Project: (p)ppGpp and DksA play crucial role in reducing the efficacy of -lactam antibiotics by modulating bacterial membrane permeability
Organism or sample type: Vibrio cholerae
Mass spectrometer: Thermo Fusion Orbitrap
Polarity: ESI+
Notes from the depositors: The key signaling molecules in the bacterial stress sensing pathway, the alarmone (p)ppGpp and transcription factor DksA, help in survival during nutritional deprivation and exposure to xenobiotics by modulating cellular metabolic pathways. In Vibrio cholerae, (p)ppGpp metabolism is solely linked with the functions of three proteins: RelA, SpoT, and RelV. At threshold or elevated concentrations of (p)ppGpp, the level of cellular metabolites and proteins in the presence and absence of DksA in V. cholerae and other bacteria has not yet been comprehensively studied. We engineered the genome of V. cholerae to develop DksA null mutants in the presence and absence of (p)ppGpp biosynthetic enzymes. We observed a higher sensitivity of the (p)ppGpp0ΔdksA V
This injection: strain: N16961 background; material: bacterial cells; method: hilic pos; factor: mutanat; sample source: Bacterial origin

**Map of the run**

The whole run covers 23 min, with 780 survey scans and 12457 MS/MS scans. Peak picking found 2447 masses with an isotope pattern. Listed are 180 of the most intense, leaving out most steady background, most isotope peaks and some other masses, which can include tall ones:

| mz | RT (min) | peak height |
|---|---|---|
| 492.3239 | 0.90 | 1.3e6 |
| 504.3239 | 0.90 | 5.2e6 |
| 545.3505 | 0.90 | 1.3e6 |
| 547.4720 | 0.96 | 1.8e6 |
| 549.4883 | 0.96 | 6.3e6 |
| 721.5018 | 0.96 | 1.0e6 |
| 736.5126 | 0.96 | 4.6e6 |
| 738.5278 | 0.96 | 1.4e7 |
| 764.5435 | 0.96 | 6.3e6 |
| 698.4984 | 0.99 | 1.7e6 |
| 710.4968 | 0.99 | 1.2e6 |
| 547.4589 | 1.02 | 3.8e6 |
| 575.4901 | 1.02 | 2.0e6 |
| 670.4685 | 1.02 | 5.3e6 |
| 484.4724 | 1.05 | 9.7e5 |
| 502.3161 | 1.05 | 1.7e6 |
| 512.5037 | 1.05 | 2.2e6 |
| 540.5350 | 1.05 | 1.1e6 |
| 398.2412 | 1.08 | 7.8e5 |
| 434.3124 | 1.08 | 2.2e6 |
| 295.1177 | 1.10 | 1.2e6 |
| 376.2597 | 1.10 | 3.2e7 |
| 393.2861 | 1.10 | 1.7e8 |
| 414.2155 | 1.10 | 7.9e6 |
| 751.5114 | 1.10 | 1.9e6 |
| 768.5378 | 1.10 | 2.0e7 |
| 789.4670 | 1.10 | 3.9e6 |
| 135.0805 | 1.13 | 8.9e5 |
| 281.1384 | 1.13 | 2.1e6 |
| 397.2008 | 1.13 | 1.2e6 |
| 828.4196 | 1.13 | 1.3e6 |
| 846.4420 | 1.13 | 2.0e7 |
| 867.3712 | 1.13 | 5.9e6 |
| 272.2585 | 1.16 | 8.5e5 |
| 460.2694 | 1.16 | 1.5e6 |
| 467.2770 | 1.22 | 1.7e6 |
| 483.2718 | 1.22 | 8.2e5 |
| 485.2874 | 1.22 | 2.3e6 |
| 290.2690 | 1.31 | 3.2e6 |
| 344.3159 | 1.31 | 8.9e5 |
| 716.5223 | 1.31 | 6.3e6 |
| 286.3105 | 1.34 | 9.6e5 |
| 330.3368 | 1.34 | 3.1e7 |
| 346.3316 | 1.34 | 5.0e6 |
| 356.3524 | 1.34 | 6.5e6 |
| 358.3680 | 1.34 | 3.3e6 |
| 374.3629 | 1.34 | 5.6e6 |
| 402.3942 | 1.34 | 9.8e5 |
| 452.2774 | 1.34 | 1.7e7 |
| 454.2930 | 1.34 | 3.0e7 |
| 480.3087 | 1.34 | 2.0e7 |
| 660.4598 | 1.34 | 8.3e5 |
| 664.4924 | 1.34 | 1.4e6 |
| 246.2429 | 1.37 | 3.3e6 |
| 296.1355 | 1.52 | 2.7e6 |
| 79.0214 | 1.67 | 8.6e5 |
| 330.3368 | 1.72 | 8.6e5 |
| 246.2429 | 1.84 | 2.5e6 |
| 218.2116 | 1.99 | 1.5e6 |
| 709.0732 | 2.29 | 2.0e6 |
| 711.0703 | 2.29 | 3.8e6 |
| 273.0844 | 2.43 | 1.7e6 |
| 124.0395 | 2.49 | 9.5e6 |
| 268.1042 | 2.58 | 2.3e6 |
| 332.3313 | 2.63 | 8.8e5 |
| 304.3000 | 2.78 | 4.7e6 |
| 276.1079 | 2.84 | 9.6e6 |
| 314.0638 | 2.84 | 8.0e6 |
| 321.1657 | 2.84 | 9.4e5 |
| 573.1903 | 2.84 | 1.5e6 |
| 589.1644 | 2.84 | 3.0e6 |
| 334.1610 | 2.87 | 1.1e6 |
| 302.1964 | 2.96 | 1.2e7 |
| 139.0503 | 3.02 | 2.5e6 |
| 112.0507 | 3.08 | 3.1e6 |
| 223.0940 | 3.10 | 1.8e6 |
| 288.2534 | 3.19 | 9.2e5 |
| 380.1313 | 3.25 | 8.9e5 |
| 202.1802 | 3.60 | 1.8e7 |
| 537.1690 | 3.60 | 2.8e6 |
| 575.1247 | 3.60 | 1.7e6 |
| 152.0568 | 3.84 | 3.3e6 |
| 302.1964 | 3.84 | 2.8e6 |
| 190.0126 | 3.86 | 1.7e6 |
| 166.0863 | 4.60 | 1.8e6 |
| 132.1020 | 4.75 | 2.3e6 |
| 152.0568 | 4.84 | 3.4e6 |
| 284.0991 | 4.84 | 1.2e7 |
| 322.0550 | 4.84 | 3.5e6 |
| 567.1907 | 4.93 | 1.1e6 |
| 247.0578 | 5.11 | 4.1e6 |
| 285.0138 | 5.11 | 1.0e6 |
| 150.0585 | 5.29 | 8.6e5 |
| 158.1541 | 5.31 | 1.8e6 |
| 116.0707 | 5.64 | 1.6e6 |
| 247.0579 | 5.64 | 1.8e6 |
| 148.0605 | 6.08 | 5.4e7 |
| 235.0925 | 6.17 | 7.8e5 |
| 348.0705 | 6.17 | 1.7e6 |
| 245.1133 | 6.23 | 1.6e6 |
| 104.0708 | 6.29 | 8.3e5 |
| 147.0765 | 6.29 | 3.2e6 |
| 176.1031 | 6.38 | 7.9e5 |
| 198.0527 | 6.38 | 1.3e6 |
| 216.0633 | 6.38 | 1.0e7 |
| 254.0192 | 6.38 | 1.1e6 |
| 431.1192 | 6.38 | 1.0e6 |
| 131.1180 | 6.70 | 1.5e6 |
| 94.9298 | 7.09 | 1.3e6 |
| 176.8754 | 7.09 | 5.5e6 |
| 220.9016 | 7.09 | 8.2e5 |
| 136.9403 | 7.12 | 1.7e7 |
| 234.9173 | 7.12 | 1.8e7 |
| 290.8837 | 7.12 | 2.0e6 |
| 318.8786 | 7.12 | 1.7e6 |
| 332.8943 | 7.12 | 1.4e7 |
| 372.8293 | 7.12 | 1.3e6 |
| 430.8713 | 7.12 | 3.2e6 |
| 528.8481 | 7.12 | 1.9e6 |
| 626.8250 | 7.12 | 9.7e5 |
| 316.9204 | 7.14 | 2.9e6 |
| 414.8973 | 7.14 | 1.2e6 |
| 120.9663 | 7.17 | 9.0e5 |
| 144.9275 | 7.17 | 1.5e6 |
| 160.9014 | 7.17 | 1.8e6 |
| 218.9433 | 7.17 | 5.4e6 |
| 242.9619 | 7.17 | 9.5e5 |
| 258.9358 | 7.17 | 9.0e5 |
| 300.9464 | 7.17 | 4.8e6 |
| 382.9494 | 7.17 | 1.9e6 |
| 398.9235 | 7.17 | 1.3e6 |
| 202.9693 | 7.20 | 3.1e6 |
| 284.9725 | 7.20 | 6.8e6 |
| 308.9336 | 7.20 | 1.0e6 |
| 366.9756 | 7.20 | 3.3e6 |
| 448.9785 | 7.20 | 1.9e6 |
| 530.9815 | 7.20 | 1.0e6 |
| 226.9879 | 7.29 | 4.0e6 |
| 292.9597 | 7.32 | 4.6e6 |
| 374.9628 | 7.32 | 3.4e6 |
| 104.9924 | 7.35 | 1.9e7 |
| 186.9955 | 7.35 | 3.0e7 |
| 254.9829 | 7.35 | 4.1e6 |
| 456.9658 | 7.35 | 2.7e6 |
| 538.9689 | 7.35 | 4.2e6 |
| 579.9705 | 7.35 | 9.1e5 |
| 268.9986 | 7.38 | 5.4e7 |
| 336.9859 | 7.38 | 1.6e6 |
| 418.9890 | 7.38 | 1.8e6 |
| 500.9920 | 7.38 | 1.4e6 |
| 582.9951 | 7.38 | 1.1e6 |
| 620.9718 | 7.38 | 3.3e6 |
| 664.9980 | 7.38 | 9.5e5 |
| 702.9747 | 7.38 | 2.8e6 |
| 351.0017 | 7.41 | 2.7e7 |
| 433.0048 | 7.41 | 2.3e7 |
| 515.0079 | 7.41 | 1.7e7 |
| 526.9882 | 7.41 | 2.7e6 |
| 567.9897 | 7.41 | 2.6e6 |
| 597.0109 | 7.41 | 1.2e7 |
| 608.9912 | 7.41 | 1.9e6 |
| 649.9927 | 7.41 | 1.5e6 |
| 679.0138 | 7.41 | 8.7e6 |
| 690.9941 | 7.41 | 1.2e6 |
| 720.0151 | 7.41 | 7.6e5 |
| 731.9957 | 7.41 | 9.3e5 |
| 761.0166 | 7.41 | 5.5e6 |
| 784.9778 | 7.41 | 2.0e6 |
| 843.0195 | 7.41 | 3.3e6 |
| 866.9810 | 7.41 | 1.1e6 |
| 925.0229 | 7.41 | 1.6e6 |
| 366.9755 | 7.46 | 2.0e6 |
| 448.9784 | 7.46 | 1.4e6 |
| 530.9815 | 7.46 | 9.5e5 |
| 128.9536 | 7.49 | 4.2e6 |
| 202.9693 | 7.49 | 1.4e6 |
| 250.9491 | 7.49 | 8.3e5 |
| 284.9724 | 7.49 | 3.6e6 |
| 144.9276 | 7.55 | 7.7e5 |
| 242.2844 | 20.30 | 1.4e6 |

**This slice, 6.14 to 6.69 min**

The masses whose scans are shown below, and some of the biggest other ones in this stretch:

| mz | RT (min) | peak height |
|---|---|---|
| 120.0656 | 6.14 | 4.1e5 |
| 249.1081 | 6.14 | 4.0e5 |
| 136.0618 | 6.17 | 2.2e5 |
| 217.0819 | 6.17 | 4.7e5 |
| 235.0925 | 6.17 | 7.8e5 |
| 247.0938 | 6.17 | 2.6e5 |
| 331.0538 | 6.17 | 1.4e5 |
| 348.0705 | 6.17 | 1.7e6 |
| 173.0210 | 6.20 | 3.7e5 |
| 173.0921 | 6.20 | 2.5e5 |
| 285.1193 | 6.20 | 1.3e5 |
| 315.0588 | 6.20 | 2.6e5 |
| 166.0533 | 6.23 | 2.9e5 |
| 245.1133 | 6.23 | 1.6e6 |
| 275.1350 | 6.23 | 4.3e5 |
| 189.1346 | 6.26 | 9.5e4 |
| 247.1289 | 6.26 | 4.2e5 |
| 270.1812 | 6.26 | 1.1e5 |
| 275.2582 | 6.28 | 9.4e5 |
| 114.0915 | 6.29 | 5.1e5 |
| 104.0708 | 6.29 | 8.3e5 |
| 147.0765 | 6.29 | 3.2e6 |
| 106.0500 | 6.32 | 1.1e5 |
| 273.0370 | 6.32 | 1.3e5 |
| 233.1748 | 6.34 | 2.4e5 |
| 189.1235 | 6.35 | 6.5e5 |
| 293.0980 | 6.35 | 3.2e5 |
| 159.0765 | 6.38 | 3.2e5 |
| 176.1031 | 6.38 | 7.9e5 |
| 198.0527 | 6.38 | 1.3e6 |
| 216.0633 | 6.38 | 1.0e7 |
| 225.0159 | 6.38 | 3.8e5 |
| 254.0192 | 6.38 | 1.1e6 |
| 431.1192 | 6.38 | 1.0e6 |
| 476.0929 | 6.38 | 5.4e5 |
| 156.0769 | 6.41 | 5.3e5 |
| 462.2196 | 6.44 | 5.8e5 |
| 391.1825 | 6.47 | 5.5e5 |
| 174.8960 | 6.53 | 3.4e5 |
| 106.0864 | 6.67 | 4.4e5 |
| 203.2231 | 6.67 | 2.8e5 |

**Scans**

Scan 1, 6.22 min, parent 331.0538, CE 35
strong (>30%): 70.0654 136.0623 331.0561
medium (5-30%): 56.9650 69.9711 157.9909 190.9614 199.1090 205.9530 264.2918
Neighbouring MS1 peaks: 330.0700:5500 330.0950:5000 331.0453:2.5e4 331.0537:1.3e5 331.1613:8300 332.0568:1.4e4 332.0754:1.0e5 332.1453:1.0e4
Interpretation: Tentative composition C10H16KN2O8+. Another ion of the same compound would help confirm this.

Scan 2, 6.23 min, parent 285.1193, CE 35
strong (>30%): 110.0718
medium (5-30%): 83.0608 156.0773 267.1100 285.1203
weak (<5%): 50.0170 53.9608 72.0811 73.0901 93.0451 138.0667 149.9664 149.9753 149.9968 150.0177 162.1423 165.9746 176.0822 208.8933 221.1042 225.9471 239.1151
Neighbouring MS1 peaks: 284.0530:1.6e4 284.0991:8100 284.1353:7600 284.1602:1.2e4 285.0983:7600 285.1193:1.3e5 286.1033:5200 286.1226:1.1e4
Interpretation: C11H17N4O5+; most likely C11H16N4O5 as [M+H]+. No structure assigned. Estimated probability 0.97. Class: Carboxylic acids and derivatives.
Candidates for C11H16N4O5 [M+H]+, with the chance of each: Glutamylhistidine, NC(CCC(=O)O)C(=O)NC(Cc1c[nH]cn1)C(=O)O, p=22%; none of these, p=78%
Fragment ions: m/z 83.0608 C4H7N2+; m/z 93.0451 C5H5N2+ (loss of C6H12N2O5); m/z 110.0718 C5H8N3+ (loss of C6H9NO5); m/z 156.0773 C6H10N3O2+ (loss of C5H7NO3); m/z 267.1100 C11H15N4O4+ (loss of H2O); m/z 285.1203 C11H17N4O5+ (precursor)

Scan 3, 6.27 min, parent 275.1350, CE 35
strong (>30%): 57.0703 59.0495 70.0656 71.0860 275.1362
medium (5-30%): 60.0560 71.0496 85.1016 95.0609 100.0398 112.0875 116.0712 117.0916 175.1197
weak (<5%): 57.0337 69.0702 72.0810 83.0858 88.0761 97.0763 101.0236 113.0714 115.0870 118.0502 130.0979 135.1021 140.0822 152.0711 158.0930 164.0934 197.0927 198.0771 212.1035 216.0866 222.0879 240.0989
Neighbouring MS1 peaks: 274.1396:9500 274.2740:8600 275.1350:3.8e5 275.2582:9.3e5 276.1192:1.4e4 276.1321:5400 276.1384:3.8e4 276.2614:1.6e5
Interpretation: C10H19N4O5+; most likely C10H18N4O5 as [M+H]+. No structure assigned. Estimated probability 1.00. Class: Carboxylic acids and derivatives.
Fragment ions: m/z 57.0703 C4H9+; m/z 59.0495 C3H7O+; m/z 70.0656 C4H8N+; m/z 71.0496 C4H7O+; m/z 71.0860 C5H11+; m/z 85.1016 C6H13+ (loss of C4H6N4O5); m/z 95.0609 C5H7N2+ (loss of C5H12N2O5); m/z 100.0398 C4H6NO2+ (loss of C6H13N3O3); m/z 112.0875 C5H10N3+ (loss of C5H9NO5); m/z 115.0870 C5H11N2O+ (loss of C5H8N2O4); m/z 116.0712 C5H10NO2+ (loss of C5H9N3O3); m/z 117.0916 C6H13O2+ (loss of C4H6N4O3); m/z 152.0711 C8H10NO2+ (loss of C2H9N3O3); m/z 175.1197 C6H15N4O2+ (loss of C4H4O3); m/z 275.1362 C10H19N4O5+ (precursor)

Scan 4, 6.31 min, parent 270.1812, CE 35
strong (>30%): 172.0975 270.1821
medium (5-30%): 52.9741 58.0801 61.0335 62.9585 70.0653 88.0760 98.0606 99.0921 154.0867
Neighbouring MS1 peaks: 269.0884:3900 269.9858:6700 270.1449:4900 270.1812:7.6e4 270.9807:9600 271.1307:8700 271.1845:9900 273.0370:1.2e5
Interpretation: C13H24N3O3+; most likely C13H23N3O3 as [M+H]+. No structure assigned. Estimated probability 0.71.
Fragment ions: m/z 70.0653 C4H8N+; m/z 88.0760 C4H10NO+ (loss of C9H14N2O2); m/z 98.0606 C5H8NO+ (loss of C8H16N2O2); m/z 99.0921 C5H11N2+ (loss of C8H13NO3); m/z 154.0867 C8H12NO2+ (loss of C5H12N2O); m/z 172.0975 C8H14NO3+ (loss of C5H10N2); m/z 270.1821 C13H24N3O3+ (precursor)

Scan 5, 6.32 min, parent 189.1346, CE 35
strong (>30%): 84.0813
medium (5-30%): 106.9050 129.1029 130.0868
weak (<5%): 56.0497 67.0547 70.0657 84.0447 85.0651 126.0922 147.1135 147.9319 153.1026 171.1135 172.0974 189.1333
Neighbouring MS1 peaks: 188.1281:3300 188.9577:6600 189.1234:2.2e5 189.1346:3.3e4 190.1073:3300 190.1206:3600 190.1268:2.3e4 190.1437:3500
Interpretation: Ion formula C7H17N4O2+; adduct and structure open. Estimated probability 1.00. Class: Carboxylic acids and derivatives.
Fragment ions: m/z 84.0813 C5H10N+ (loss of C2H7N3O2); m/z 129.1029 C6H13N2O+ (loss of CH4N2O); m/z 130.0868 C6H12NO2+ (loss of CH5N3); m/z 147.1135 C6H15N2O2+ (loss of CH2N2); m/z 189.1333 C7H17N4O2+ (precursor)

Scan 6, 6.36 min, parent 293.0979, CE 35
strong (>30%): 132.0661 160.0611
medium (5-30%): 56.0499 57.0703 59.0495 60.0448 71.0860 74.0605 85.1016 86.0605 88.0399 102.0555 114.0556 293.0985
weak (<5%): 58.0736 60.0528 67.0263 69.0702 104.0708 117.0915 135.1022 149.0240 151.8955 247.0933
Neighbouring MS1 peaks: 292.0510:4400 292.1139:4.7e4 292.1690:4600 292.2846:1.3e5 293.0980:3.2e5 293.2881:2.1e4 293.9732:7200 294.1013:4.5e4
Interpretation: EDTA, O=C(O)CN(CCN(CC(=O)O)CC(=O)O)CC(=O)O; C10H16N2O8, [M+H]+. No standard was run. Estimated probability 0.92. Class: Carboxylic acids and derivatives.
Candidates for C10H16N2O8 [M+H]+, with the chance of each: EDTA, O=C(O)CN(CCN(CC(=O)O)CC(=O)O)CC(=O)O, p=92%; none of these, p=8%
Fragment ions: m/z 56.0499 C3H6N+; m/z 57.0703 C4H9+; m/z 59.0495 C3H7O+; m/z 60.0448 C2H6NO+; m/z 71.0860 C5H11+; m/z 74.0605 C3H8NO+; m/z 85.1016 C6H13+; m/z 86.0605 C4H8NO+; m/z 88.0399 C3H6NO2+; m/z 102.0555 C4H8NO2+ (loss of C6H9NO6); m/z 114.0556 C5H8NO2+ (loss of C5H9NO6); m/z 132.0661 C5H10NO3+ (loss of C5H7NO5); m/z 160.0611 C6H10NO4+ (loss of C4H7NO4); m/z 293.0985 C10H17N2O8+ (precursor)

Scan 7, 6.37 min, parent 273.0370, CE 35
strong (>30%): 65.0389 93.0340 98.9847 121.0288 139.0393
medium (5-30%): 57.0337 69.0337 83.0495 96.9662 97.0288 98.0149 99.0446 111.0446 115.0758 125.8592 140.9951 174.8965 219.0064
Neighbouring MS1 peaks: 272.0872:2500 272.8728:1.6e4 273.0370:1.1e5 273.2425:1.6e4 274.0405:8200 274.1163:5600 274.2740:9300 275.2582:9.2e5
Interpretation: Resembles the [M+H]+ spectrum of Glucose 6-phosphate (O=C(C(O)CO)C(O)C(O)COP(=O)(O)O, m/z 261.0370); the precursor differs by +C. That gives C7H13O9P ([M+H]+). Treat the relationship as a lead only.
Fragment ions: m/z 57.0337 C3H5O+; m/z 65.0389 C5H5+; m/z 69.0337 C4H5O+; m/z 93.0340 C6H5O+; m/z 97.0288 C5H5O2+; m/z 98.9847 H4O4P+ (loss of C7H10O5); m/z 99.0446 C5H7O2+ (loss of C2H7O7P); m/z 111.0446 C6H7O2+; m/z 121.0288 C7H5O2+; m/z 139.0393 C7H7O3+; m/z 219.0064 C7H8O6P+ (loss of 3 H2O)

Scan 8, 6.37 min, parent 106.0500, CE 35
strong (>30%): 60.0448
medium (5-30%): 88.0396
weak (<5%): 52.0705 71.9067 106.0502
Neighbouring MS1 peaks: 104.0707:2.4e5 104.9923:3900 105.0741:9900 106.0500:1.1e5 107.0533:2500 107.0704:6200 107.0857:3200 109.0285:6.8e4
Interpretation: C3H8NO3+; most likely C3H7NO3 as [M+H]+. No structure assigned. Estimated probability 0.91. Class: Carboxylic acids and derivatives.
Candidates for C3H7NO3 [M+H]+, with the chance of each: SERINE, NC(CO)C(=O)O, p=43%; 1-amino-1,3-dihydroxypropan-2-one, NC(O)C(=O)CO, p=7%; Isoserine, NCC(O)C(=O)O, p=4%; none of these, p=46%
Fragment ions: m/z 60.0448 C2H6NO+ (loss of CH2O2); m/z 88.0396 C3H6NO2+ (loss of H2O); m/z 106.0502 C3H8NO3+ (precursor)

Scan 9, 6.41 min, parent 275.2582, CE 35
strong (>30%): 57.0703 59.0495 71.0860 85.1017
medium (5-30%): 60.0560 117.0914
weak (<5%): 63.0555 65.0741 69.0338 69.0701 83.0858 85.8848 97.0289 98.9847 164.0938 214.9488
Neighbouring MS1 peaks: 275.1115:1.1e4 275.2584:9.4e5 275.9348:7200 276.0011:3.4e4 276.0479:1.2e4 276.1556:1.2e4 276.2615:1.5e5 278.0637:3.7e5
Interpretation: C16H35O3+; most likely C16H34O3 as [M+H]+. No structure assigned. Estimated probability 0.99.
Candidates for C16H34O3 [M+H]+, with the chance of each: 1-(1-decoxypropan-2-yloxy)propan-2-ol, CCCCCCCCCCOCC(C)OCC(C)O, p=11%; CC(C)CCCC(C)CCOCC(C)OCC(C)O (in silico), p=8%; none of these, p=81%
Fragment ions: m/z 57.0703 C4H9+; m/z 59.0495 C3H7O+; m/z 69.0701 C5H9+; m/z 71.0860 C5H11+; m/z 85.1017 C6H13+ (loss of C10H22O3); m/z 117.0914 C6H13O2+ (loss of C10H22O)

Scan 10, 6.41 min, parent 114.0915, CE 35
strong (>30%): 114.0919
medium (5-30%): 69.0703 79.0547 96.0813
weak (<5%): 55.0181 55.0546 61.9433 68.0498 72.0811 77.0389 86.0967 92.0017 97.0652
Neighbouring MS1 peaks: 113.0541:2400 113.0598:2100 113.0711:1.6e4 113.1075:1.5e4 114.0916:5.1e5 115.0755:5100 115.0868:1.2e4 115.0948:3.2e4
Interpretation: Ion formula C6H12NO+; adduct and structure open. Estimated probability 1.00.
Fragment ions: m/z 55.0181 C3H3O+ (loss of C3H9N); m/z 55.0546 C4H7+ (loss of C2H5NO); m/z 68.0498 C4H6N+ (loss of C2H6O); m/z 69.0703 C5H9+ (loss of CH3NO); m/z 72.0811 C4H10N+ (loss of C2H2O); m/z 79.0547 C6H7+ (loss of H2O + NH3); m/z 86.0967 C5H12N+ (loss of CO); m/z 96.0813 C6H10N+ (loss of H2O); m/z 97.0652 C6H9O+ (loss of NH3); m/z 114.0919 C6H12NO+ (precursor)

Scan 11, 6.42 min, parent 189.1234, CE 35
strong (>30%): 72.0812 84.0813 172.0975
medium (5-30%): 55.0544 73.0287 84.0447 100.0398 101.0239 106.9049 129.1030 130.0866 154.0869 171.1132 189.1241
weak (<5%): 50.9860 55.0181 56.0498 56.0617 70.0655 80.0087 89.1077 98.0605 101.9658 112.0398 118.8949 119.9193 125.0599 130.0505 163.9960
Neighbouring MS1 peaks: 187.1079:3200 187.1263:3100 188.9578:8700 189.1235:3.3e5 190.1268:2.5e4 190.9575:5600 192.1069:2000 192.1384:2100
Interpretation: C8H16N2O3, [M+H]+: NCCCCNC(=O)CCC(=O)O or an isomer (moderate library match).
Fragment ions: m/z 55.0181 C3H3O+ (loss of C5H14N2O2); m/z 55.0544 C4H7+ (loss of C4H10N2O3); m/z 72.0812 C4H10N+ (loss of C4H7NO3); m/z 73.0287 C3H5O2+ (loss of C5H12N2O); m/z 84.0447 C4H6NO+ (loss of C4H11NO2); m/z 98.0605 C5H8NO+ (loss of C3H9NO2); m/z 100.0398 C4H6NO2+ (loss of C4H11NO); m/z 101.0239 C4H5O3+ (loss of C4H12N2); m/z 112.0398 C5H6NO2+; m/z 125.0599 C7H9O2+; m/z 154.0869 C8H12NO2+ (loss of H2O + NH3); m/z 172.0975 C8H14NO3+ (loss of NH3); m/z 189.1241 C8H17N2O3+ (precursor)

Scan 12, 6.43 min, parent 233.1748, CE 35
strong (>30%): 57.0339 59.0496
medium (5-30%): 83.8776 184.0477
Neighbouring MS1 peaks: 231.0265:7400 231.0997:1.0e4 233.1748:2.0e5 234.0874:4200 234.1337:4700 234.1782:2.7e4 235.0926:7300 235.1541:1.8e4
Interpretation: Ion formula C12H25O4+; adduct and structure open. Estimated probability 0.98.
Candidates, with the chance of each: CC=COC(C)COCC(C)OCC(C)O as [M+H]+ (in silico), p=6%; Tetrapropylene glycol, CC(O)COC(C)COC(C)COC(C)CO as [M+H-H2O]+, p=5%; 3-[3-(3-prop-2-enoxypropoxy)propoxy]propan-1-ol, C=CCOCCCOCCCOCCCO as [M+H]+, p=5%; none of these, p=84%
Fragment ions: m/z 57.0339 C3H5O+ (loss of C9H20O3); m/z 59.0496 C3H7O+ (loss of C9H18O3)

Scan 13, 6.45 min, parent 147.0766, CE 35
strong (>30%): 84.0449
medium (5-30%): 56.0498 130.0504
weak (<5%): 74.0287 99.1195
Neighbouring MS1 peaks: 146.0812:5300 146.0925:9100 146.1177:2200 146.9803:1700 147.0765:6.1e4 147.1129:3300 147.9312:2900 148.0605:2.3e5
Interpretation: Ion formula C5H11N2O3+; adduct and structure open. Estimated probability 1.00. Class: Carboxylic acids and derivatives. May be an in-source fragment.
Fragment ions: m/z 56.0498 C3H6N+ (loss of C2H5NO3); m/z 84.0449 C4H6NO+ (loss of CH5NO2); m/z 130.0504 C5H8NO3+ (loss of NH3)

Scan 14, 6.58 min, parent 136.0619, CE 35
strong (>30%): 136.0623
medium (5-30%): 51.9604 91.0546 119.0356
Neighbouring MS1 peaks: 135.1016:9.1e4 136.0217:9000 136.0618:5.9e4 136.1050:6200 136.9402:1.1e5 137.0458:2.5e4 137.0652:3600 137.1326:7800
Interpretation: Ion formula C5H6N5+; adduct and structure open. Estimated probability 1.00.
Fragment ions: m/z 119.0356 C5H3N4+ (loss of NH3); m/z 136.0623 C5H6N5+ (precursor)

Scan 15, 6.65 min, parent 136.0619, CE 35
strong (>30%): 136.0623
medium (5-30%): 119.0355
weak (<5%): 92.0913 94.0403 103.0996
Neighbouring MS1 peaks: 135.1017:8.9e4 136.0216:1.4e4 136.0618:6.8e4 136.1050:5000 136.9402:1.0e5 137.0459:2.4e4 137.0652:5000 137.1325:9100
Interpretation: Ion formula C5H6N5+; adduct and structure open. Estimated probability 1.00. Class: Imidazopyrimidines.
Fragment ions: m/z 94.0403 C4H4N3+ (loss of CH2N2); m/z 119.0355 C5H3N4+ (loss of NH3); m/z 136.0623 C5H6N5+ (precursor)

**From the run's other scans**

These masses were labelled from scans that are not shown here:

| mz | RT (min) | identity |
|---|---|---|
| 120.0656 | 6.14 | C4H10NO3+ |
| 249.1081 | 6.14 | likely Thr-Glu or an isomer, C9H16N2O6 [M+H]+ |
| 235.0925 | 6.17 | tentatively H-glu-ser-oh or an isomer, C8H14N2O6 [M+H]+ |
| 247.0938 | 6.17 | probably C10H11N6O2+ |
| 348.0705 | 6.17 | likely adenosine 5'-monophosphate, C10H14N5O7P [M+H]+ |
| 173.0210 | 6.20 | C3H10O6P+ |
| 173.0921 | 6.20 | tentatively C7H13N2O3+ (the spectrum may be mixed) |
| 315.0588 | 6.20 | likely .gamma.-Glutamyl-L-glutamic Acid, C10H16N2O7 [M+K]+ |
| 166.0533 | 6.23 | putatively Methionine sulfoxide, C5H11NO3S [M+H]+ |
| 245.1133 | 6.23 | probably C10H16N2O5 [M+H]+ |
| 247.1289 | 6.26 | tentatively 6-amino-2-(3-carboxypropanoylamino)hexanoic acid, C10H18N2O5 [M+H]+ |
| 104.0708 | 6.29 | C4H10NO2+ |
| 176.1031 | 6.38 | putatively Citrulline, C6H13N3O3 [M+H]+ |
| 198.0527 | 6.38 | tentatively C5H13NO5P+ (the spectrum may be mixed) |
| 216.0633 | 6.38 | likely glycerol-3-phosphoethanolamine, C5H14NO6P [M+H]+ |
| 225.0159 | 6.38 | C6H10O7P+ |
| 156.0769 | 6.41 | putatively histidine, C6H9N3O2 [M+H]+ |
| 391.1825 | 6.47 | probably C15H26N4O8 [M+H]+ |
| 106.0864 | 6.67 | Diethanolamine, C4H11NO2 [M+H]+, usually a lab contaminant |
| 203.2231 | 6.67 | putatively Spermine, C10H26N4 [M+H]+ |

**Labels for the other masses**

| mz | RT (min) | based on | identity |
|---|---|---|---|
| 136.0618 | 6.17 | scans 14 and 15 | C5H6N5+ |
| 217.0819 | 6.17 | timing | probably [M+H-H2O]+ of the molecule that gives 235.0925 (tentatively H-glu-ser-oh or an isomer) |
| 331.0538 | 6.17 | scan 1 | tentatively C10H16KN2O8+ |
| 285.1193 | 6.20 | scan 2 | probably C11H16N4O5 [M+H]+ |
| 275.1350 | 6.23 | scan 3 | probably C10H18N4O5 [M+H]+ |
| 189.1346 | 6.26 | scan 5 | C7H17N4O2+ |
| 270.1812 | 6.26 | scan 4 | probably C13H23N3O3 [M+H]+ |
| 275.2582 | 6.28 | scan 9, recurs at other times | probably C16H34O3 [M+H]+ (perhaps background, or a peak's tail) |
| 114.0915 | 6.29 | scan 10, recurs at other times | C6H12NO+ (perhaps background, or a peak's tail) |
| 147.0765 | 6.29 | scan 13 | C5H11N2O3+ |
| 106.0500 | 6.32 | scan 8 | probably C3H7NO3 [M+H]+ |
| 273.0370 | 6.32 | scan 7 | probably C7H13O9P [M+H]+ |
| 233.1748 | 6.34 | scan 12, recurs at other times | C12H25O4+ (perhaps background, or a peak's tail) |
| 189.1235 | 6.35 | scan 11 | tentatively NCCCCNC(=O)CCC(=O)O or an isomer, C8H16N2O3 [M+H]+ |
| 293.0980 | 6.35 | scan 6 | EDTA, C10H16N2O8 [M+H]+, usually a lab contaminant |
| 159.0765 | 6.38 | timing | probably [M+H-NH3]+ of the molecule that gives 176.1031 (putatively Citrulline) |
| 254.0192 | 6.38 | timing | probably [M+K]+ of the molecule that gives 216.0633 (likely glycerol-3-phosphoethanolamine) |
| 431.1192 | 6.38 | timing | probably [2M+H]+ of the molecule that gives 216.0633 (likely glycerol-3-phosphoethanolamine) |
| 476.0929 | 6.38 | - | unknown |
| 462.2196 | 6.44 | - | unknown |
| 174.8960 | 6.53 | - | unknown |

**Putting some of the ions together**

- At 6.17 min, 2 masses probably come from one molecule, tentatively H-glu-ser-oh or an isomer (C8H14N2O6): 235.0925 [M+H]+ and 217.0819 [M+H-H2O]+.
- At 6.38 min, 3 masses probably come from one molecule, likely glycerol-3-phosphoethanolamine (C5H14NO6P): 216.0633 [M+H]+, 254.0192 [M+K]+ and 431.1192 [2M+H]+.
- At 6.38 min, 2 masses probably come from one molecule, putatively Citrulline (C6H13N3O3): 176.1031 [M+H]+ and 159.0765 [M+H-NH3]+.